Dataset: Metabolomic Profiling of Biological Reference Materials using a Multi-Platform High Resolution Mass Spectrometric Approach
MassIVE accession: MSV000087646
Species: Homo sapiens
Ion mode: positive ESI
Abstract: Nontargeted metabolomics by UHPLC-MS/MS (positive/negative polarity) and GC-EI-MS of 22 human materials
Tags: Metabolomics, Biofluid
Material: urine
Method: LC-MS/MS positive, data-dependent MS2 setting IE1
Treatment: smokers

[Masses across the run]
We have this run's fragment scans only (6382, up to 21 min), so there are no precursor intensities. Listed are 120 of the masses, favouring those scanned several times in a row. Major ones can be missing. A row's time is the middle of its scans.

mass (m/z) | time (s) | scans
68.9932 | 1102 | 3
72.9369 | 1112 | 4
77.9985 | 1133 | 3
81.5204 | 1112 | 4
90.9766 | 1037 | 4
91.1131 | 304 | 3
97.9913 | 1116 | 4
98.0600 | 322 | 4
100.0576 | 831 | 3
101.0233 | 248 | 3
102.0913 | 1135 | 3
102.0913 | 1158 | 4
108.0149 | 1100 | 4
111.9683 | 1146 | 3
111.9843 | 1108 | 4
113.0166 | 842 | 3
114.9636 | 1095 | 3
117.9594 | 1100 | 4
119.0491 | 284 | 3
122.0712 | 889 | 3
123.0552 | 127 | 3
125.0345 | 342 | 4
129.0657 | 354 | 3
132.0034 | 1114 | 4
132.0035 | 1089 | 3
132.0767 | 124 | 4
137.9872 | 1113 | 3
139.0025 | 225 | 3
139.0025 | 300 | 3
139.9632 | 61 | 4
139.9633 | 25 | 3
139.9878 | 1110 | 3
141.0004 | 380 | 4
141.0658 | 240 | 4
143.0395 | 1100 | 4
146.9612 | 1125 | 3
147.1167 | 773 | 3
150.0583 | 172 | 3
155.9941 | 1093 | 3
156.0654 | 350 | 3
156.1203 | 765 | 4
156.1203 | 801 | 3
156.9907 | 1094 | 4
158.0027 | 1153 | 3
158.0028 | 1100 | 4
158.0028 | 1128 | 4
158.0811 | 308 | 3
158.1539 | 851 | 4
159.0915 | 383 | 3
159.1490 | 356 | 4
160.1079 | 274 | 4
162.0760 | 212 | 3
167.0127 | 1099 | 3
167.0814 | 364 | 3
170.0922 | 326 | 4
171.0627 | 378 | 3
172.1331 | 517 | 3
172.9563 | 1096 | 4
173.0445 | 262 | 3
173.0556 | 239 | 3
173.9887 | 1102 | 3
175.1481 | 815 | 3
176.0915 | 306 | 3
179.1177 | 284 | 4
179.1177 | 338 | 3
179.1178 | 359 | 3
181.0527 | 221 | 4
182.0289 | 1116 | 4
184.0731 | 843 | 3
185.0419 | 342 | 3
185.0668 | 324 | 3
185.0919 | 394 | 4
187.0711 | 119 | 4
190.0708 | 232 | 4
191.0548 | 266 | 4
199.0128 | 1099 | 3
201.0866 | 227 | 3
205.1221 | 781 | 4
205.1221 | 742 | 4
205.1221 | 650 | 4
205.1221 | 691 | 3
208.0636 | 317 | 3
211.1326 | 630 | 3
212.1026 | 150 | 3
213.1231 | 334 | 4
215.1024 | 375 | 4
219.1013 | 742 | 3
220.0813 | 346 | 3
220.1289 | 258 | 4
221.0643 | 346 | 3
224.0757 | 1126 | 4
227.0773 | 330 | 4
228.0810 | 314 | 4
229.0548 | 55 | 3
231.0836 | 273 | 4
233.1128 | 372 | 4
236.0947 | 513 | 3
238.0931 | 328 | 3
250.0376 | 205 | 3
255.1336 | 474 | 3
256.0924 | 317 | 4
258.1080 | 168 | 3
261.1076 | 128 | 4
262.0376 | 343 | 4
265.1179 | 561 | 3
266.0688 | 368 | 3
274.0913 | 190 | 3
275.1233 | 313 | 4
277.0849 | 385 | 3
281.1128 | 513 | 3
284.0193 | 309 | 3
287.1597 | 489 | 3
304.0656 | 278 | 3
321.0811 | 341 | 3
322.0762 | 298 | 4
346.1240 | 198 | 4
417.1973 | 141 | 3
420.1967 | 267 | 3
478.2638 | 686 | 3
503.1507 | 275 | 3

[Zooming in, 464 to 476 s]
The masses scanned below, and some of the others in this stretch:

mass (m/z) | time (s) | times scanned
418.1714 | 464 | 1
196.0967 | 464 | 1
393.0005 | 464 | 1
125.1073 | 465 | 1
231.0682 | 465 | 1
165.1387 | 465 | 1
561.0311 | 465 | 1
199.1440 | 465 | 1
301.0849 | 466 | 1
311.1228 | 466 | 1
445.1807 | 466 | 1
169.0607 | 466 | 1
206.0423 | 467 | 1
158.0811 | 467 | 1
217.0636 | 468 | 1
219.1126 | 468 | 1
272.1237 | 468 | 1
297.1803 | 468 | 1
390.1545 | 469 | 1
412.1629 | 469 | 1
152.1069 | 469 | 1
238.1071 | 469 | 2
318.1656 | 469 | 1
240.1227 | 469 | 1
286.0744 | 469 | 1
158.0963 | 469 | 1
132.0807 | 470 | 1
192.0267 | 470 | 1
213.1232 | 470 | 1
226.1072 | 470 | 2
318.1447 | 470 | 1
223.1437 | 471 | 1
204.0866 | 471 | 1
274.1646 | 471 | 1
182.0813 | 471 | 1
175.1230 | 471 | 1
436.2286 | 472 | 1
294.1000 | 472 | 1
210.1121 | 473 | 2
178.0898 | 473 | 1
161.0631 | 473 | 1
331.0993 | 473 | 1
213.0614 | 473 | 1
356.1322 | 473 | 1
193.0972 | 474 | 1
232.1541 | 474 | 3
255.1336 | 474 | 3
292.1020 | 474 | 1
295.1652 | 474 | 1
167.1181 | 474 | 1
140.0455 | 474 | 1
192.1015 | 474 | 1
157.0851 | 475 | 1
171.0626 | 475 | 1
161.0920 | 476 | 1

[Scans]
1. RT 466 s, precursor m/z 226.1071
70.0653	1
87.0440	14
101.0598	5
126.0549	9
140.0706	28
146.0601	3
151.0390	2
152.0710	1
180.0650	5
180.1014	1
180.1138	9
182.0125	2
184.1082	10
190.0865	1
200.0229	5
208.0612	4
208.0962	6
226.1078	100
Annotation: C11H16NO4+; most likely C11H15NO4 as [M+H]+. No structure assigned. Estimated probability 0.83.
Annotated peaks: 70.0653 = C4H8N+ | 87.0440 = C4H7O2+ | 101.0598 = C5H9O2+ | 126.0549 = C6H8NO2+ | 140.0706 = C7H10NO2+ | 146.0601 = C9H8NO+ | 151.0390 = C8H7O3+ | 152.0710 = C8H10NO2+ | 180.0650 = C9H10NO3+ | 180.1014 = C10H14NO2+ | 190.0865 = C11H12NO2+ | 208.0962 = C11H14NO3+ | 226.1078 = C11H16NO4+ precursor

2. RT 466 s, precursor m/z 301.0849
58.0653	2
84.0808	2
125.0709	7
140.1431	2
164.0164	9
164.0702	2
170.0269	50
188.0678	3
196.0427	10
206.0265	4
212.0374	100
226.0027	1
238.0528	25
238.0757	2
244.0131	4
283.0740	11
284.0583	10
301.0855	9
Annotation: C12H17N2O5S+; most likely C12H16N2O5S as [M+H]+. No structure assigned. Estimated probability 0.71. Likely class: Carboxylic acids and derivatives.
Annotated peaks: 125.0709 = C6H9N2O+ | 164.0164 = C8H6NOS+ | 170.0269 = C7H8NO2S+ | 196.0427 = C9H10NO2S+ | 206.0265 = C10H8NO2S+ | 212.0374 = C9H10NO3S+ | 238.0528 = C11H12NO3S+ | 283.0740 = C12H15N2O4S+ | 284.0583 = C12H14NO5S+ | 301.0855 = C12H17N2O5S+ precursor

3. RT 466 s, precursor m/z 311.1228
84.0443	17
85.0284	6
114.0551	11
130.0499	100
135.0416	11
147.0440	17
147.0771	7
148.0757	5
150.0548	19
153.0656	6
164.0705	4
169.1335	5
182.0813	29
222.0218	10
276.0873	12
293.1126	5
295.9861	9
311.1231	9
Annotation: C14H19N2O6+; most likely C14H18N2O6 as [M+H]+. No structure assigned. Estimated probability 0.77. Likely class: Carboxylic acids and derivatives.
Annotated peaks: 84.0443 = C4H6NO+ | 85.0284 = C4H5O2+ | 114.0551 = C5H8NO2+ | 130.0499 = C5H8NO3+ | 147.0440 = C9H7O2+ | 147.0771 = C5H11N2O3+ | 148.0757 = C9H10NO+ | 150.0548 = C8H8NO2+ | 153.0656 = C7H9N2O2+ | 164.0705 = C9H10NO2+ | 182.0813 = C9H12NO3+ | 276.0873 = C14H14NO5+ | 293.1126 = C14H17N2O5+ | 311.1231 = C14H19N2O6+ precursor

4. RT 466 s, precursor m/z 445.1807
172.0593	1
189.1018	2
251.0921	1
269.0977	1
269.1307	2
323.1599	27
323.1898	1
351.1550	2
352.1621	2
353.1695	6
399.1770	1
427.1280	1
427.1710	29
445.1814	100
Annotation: Level 4: C19H28N2O10 | [M+H]+.
Annotated peaks: 189.1018 = C11H13N2O+ | 323.1599 = C16H23N2O5+ | 351.1550 = C17H23N2O6+ | 353.1695 = C17H25N2O6+ | 427.1710 = C19H27N2O9+ | 445.1814 = C19H29N2O10+ precursor

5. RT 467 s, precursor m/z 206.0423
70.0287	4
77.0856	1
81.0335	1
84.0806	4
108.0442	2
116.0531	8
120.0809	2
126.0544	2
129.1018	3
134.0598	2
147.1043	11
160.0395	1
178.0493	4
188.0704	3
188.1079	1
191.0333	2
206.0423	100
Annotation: Composition C8H9NNaO4+; not identified further. This ion alone may not settle the call.

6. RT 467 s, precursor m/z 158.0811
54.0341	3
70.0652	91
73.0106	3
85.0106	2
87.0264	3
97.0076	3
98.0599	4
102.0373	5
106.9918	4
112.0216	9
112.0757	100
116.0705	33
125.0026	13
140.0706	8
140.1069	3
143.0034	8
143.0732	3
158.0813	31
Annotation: [M+H]+ of C7H11NO3, probably N-acetylproline, CC(=O)N1CCCC1C(=O)O. Estimated probability 0.76. Likely class: Carboxylic acids and derivatives.
Annotated peaks: 70.0652 = C4H8N+ pyrrolinium (proline/pyrrolidine immonium) | 112.0757 = C6H10NO+ | 116.0705 = C5H10NO2+ | 140.0706 = C7H10NO2+ | 158.0813 = C7H12NO3+ precursor
Structure candidates for C7H11NO3 [M+H]+, most likely first: N-acetylproline, CC(=O)N1CCCC1C(=O)O, p=0.76 | 2-acetamidopent-4-enoic acid, C=CCC(NC(C)=O)C(=O)O, p=0.03 | none of these, p=0.21

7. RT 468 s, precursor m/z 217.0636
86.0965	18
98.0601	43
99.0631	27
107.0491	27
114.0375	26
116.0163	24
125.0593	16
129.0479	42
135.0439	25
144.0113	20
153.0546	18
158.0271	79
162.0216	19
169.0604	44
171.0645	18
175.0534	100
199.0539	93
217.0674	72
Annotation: C8H13N2O3S+; most likely C8H12N2O3S as [M+H]+. No structure assigned. Estimated probability 0.84. Likely class: Carboxylic acids and derivatives.
Annotated peaks: 86.0965 = C5H12N+ | 98.0601 = C5H8NO+ | 107.0491 = C7H7O+ | 114.0375 = C5H8NS+ | 116.0163 = C4H6NOS+ | 125.0593 = C7H9O2+ | 129.0479 = C5H9N2S+ | 135.0439 = C8H7O2+ | 144.0113 = C5H6NO2S+ | 153.0546 = C8H9O3+ | 158.0271 = C6H8NO2S+ | 162.0216 = C5H8NO3S+ | 169.0604 = C7H9N2O3+ | 175.0534 = C6H11N2O2S+ | 199.0539 = C8H11N2O2S+
Structure candidates for C8H12N2O3S [M+H]+, most likely first: N-Acetyl-S-(2-cyanoethyl)-cysteine, CC(=O)NC(CSCCC#N)C(=O)O, p=0.14 | CC(=O)NC(CCCN=C=S)C(=O)O (in silico), p=0.05 | none of these, p=0.81

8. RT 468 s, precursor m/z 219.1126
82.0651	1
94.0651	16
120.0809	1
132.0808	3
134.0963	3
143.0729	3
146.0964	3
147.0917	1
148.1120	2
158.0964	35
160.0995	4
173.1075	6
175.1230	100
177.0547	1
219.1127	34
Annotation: Composition C12H15N2O2+; not identified further. Estimated probability 0.99.
Annotated peaks: 94.0651 = C6H8N+ | 158.0964 = C11H12N+ | 173.1075 = C11H13N2+ | 175.1230 = C11H15N2+ | 219.1127 = C12H15N2O2+ precursor

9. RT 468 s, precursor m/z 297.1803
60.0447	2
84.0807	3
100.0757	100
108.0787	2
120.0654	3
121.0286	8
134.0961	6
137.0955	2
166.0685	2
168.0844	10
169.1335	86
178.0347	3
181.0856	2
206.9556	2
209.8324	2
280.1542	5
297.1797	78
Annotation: Best ion formula, uncertain: C15H25N2O4+. Estimated probability 0.56.
Annotated peaks: 100.0757 = C5H10NO+ | 121.0286 = C7H5O2+ | 134.0961 = C9H12N+ | 169.1335 = C9H17N2O+ | 280.1542 = C15H22NO4+ | 297.1797 = C15H25N2O4+ precursor

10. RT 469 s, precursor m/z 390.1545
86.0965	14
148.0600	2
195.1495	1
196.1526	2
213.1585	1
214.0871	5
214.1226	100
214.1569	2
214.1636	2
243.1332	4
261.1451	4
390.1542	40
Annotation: Mass differences fit C6H8O6 to 214.1226. By mass alone: 86.0965 C5H12N+. No confident formula. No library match.

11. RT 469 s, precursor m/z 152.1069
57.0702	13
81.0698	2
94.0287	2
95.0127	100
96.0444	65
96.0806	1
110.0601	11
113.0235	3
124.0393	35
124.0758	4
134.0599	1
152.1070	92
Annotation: C9H14NO+; most likely C9H13NO as [M+H]+. No structure assigned.

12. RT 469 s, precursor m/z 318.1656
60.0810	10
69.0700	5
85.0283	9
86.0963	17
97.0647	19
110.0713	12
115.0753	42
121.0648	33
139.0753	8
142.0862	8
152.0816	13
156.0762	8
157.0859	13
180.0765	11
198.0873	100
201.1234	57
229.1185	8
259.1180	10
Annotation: C13H24N3O6+; most likely C13H23N3O6 as [M+H]+. No structure assigned. Estimated probability 0.96.
Annotated peaks: 60.0810 = C3H10N+ | 69.0700 = C5H9+ | 85.0283 = C4H5O2+ | 86.0963 = C5H12N+ | 97.0647 = C6H9O+ | 110.0713 = C5H8N3+ | 115.0753 = C6H11O2+ | 121.0648 = C8H9O+ | 139.0753 = C8H11O2+ | 142.0862 = C7H12NO2+ | 152.0816 = C7H10N3O+ | 156.0762 = C6H10N3O2+ | 157.0859 = C8H13O3+ | 198.0873 = C8H12N3O3+ | 201.1234 = C9H17N2O3+ | 229.1185 = C10H17N2O4+ | 259.1180 = C12H19O6+

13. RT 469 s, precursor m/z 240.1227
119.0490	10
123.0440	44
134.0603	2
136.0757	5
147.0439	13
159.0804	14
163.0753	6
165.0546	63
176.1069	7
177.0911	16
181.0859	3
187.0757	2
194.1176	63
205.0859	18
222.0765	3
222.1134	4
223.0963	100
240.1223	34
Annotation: Composition C12H18NO4+; not identified further. Estimated probability 1.00. Likely class: Carboxylic acids and derivatives.
Annotated peaks: 119.0490 = C8H7O+ | 123.0440 = C7H7O2+ | 136.0757 = C8H10NO+ | 147.0439 = C9H7O2+ | 159.0804 = C11H11O+ | 163.0753 = C10H11O2+ | 165.0546 = C9H9O3+ | 176.1069 = C11H14NO+ | 177.0911 = C11H13O2+ | 194.1176 = C11H16NO2+ | 205.0859 = C12H13O3+ | 223.0963 = C12H15O4+ | 240.1223 = C12H18NO4+ precursor

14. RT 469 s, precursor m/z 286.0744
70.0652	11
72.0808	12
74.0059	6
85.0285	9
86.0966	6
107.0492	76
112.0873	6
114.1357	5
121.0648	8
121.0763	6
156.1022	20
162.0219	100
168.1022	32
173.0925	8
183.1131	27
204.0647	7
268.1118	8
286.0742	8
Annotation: Best ion formula, uncertain: C12H16NO5S+. Estimated probability 0.51.
Annotated peaks: 70.0652 = C4H8N+ | 72.0808 = C4H10N+ | 74.0059 = C2H4NS+ | 85.0285 = C4H5O2+ | 86.0966 = C5H12N+ | 107.0492 = C7H7O+ | 121.0648 = C8H9O+ | 156.1022 = C8H14NO2+ | 162.0219 = C5H8NO3S+ | 168.1022 = C9H14NO2+ | 204.0647 = C11H10NO3+ | 286.0742 = C12H16NO5S+ precursor

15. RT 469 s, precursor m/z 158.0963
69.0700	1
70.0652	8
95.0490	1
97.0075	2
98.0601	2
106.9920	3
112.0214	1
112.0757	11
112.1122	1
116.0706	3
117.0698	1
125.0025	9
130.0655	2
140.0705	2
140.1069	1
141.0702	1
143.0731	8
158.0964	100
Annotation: Best ion formula, uncertain: C11H12N+.

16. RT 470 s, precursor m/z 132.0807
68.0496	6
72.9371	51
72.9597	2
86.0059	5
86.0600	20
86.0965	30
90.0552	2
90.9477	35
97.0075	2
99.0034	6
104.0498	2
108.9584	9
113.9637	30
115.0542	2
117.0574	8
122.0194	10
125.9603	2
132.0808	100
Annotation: Best ion formula, uncertain: C9H10N+. Some main peaks are unassigned, so the spectrum may be mixed.

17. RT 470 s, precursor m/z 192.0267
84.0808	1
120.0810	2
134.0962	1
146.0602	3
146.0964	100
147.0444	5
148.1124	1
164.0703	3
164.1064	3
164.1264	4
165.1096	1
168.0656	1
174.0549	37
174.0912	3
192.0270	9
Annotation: Best ion formula, uncertain: C7H7NNaO4+. This ion alone may not settle the call.

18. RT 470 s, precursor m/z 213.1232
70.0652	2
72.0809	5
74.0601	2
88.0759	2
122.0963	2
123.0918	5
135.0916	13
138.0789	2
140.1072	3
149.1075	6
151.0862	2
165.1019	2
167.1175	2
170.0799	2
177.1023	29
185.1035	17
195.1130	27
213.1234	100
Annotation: Composition C10H17N2O3+; not identified further. Estimated probability 0.95.
Annotated peaks: 70.0652 = C4H8N+ | 72.0809 = C4H10N+ | 74.0601 = C3H8NO+ | 88.0759 = C4H10NO+ | 122.0963 = C8H12N+ | 123.0918 = C7H11N2+ | 135.0916 = C8H11N2+ | 140.1072 = C8H14NO+ | 149.1075 = C9H13N2+ | 151.0862 = C8H11N2O+ | 165.1019 = C9H13N2O+ | 167.1175 = C9H15N2O+ | 177.1023 = C10H13N2O+ | 195.1130 = C10H15N2O2+ | 213.1234 = C10H17N2O3+ precursor

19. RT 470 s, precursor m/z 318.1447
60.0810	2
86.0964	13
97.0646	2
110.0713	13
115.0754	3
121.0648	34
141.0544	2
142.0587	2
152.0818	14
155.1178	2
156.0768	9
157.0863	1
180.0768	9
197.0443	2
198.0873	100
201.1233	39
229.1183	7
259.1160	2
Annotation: C16H20N3O4+; most likely C16H19N3O4 as [M+H]+. No structure assigned. Estimated probability 0.85. Likely class: Carboxylic acids and derivatives.
Annotated peaks: 86.0964 = C5H12N+ | 110.0713 = C5H8N3+ | 121.0648 = C8H9O+ | 152.0818 = C7H10N3O+ | 156.0768 = C6H10N3O2+ | 180.0768 = C8H10N3O2+ | 198.0873 = C8H12N3O3+ | 229.1183 = C10H17N2O4+

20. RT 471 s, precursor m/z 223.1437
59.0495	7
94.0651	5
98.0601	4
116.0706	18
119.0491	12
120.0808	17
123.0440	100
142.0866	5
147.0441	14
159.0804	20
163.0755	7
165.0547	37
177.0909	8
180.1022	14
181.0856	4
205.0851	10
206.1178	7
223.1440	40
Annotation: Composition C12H19N2O2+; not identified further. Estimated probability 0.98.
Annotated peaks: 59.0495 = C3H7O+ | 94.0651 = C6H8N+ | 98.0601 = C5H8NO+ | 116.0706 = C5H10NO2+ | 119.0491 = C8H7O+ | 120.0808 = C8H10N+ | 123.0440 = C7H7O2+ | 142.0866 = C7H12NO2+ | 159.0804 = C11H11O+ | 163.0755 = C10H11O2+ | 177.0909 = C11H13O2+ | 180.1022 = C10H14NO2+ | 206.1178 = C12H16NO2+ | 223.1440 = C12H19N2O2+ precursor

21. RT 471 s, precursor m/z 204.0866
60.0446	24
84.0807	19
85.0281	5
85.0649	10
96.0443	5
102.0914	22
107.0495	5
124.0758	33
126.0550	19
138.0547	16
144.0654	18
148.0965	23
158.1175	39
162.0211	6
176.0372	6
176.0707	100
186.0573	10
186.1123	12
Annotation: Composition C8H14NO5+; not identified further. Estimated probability 0.90. Likely class: Organooxygen compounds. A better scan would help confirm this.
Annotated peaks: 60.0446 = C2H6NO+ | 84.0807 = C5H10N+ | 85.0281 = C4H5O2+ | 85.0649 = C5H9O+ | 96.0443 = C5H6NO+ | 102.0914 = C5H12NO+ | 107.0495 = C7H7O+ | 124.0758 = C7H10NO+ | 126.0550 = C6H8NO2+ | 138.0547 = C7H8NO2+ | 144.0654 = C6H10NO3+ | 148.0965 = C6H14NO3+

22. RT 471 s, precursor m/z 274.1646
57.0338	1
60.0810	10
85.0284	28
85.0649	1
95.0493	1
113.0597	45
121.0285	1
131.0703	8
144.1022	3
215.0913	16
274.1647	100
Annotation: [M+H]+ of CAR 6:1;O, C13H23NO5 (rule-based lipid annotation). Only the carbons, unsaturation and extra oxygens of the chain are known.
Annotated peaks: 60.0810 = C3H10N+ | 85.0284 = C4H5O2+ | 113.0597 = C6H9O2+ | 131.0703 = C6H11O3+ | 144.1022 = C7H14NO2+ | 215.0913 = C10H15O5+ | 274.1647 = C13H24NO5+ precursor

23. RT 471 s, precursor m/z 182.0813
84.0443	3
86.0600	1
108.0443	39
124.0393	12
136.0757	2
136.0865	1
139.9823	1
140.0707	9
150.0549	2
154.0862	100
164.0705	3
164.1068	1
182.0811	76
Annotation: Best ion formula, uncertain: C9H12NO3+. A better scan would help confirm this. Estimated probability 0.89.
Annotated peaks: 108.0443 = C6H6NO+ | 124.0393 = C6H6NO2+ | 140.0707 = C7H10NO2+ | 154.0862 = C8H12NO2+ | 182.0811 = C9H12NO3+ precursor

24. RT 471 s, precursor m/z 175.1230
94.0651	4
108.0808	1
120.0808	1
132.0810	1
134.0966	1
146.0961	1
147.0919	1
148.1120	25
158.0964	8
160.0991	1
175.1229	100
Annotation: Composition C11H15N2+; not identified further. May be an in-source fragment. Estimated probability 0.97.
Annotated peaks: 94.0651 = C6H8N+ | 148.1120 = C10H14N+ | 158.0964 = C11H12N+ | 175.1229 = C11H15N2+ precursor

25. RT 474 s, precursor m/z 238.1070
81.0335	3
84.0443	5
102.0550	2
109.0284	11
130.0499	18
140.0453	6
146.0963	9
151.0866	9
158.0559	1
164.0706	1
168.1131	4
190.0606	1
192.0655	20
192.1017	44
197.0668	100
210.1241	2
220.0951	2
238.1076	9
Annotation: Composition C12H16NO4+; not identified further.

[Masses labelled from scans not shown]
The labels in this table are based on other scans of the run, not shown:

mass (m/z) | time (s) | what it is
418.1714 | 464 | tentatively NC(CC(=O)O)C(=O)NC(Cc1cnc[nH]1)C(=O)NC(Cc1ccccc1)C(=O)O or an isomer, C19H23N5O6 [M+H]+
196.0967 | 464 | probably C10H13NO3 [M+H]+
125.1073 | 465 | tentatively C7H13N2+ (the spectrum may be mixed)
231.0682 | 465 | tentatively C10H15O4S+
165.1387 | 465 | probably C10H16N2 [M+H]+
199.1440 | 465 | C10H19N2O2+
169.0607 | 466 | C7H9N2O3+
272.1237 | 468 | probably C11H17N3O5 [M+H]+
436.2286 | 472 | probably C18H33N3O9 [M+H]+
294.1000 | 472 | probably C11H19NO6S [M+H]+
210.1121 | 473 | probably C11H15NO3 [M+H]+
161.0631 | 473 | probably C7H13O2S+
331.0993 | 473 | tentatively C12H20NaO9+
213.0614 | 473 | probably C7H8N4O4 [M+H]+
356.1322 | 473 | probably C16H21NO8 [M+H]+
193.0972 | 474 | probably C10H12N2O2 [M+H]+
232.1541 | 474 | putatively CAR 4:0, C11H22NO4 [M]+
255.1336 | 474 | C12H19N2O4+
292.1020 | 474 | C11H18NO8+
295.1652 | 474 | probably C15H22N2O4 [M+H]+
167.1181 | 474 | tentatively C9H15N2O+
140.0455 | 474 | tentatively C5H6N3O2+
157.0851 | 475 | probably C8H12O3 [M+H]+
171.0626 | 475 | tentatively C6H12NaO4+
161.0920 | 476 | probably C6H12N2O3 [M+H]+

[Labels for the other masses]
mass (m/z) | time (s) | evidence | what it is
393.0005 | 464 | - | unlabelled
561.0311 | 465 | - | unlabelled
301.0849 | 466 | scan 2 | probably C12H16N2O5S [M+H]+
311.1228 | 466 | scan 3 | probably C14H18N2O6 [M+H]+
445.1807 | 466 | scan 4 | probably C19H28N2O10 [M+H]+
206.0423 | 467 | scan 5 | probably C8H9NNaO4+
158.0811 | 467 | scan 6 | likely N-acetylproline, C7H11NO3 [M+H]+
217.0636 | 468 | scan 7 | probably C8H12N2O3S [M+H]+
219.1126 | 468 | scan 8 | C12H15N2O2+
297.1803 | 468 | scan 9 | tentatively C15H25N2O4+
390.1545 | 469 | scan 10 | unlabelled
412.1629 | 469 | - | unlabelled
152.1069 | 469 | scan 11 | probably C9H13NO [M+H]+
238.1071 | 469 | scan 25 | probably C12H16NO4+
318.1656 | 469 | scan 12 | probably C13H23N3O6 [M+H]+
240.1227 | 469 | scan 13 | C12H18NO4+
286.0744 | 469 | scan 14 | tentatively C12H16NO5S+
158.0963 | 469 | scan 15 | tentatively C11H12N+
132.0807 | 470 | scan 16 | tentatively C9H10N+ (the spectrum may be mixed)
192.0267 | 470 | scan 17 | tentatively C7H7NNaO4+
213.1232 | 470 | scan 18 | C10H17N2O3+
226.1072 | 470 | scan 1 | probably C11H15NO4 [M+H]+
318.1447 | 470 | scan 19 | probably C16H19N3O4 [M+H]+
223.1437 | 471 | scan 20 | C12H19N2O2+
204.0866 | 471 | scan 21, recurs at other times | probably C8H14NO5+ (perhaps background, or a peak's tail)
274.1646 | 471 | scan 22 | CAR 6:1;O, C13H23NO5 [M+H]+
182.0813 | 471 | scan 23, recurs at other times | tentatively C9H12NO3+ (perhaps background, or a peak's tail)
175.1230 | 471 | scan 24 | C11H15N2+
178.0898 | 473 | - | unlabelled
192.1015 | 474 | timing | probably [M+H-H2O]+ of the molecule that gives 210.1121 (C11H15NO3)

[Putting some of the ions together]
- At 473 s, 2 masses probably come from one molecule, C11H15NO3: 210.1121 [M+H]+ and 192.1015 [M+H-H2O]+.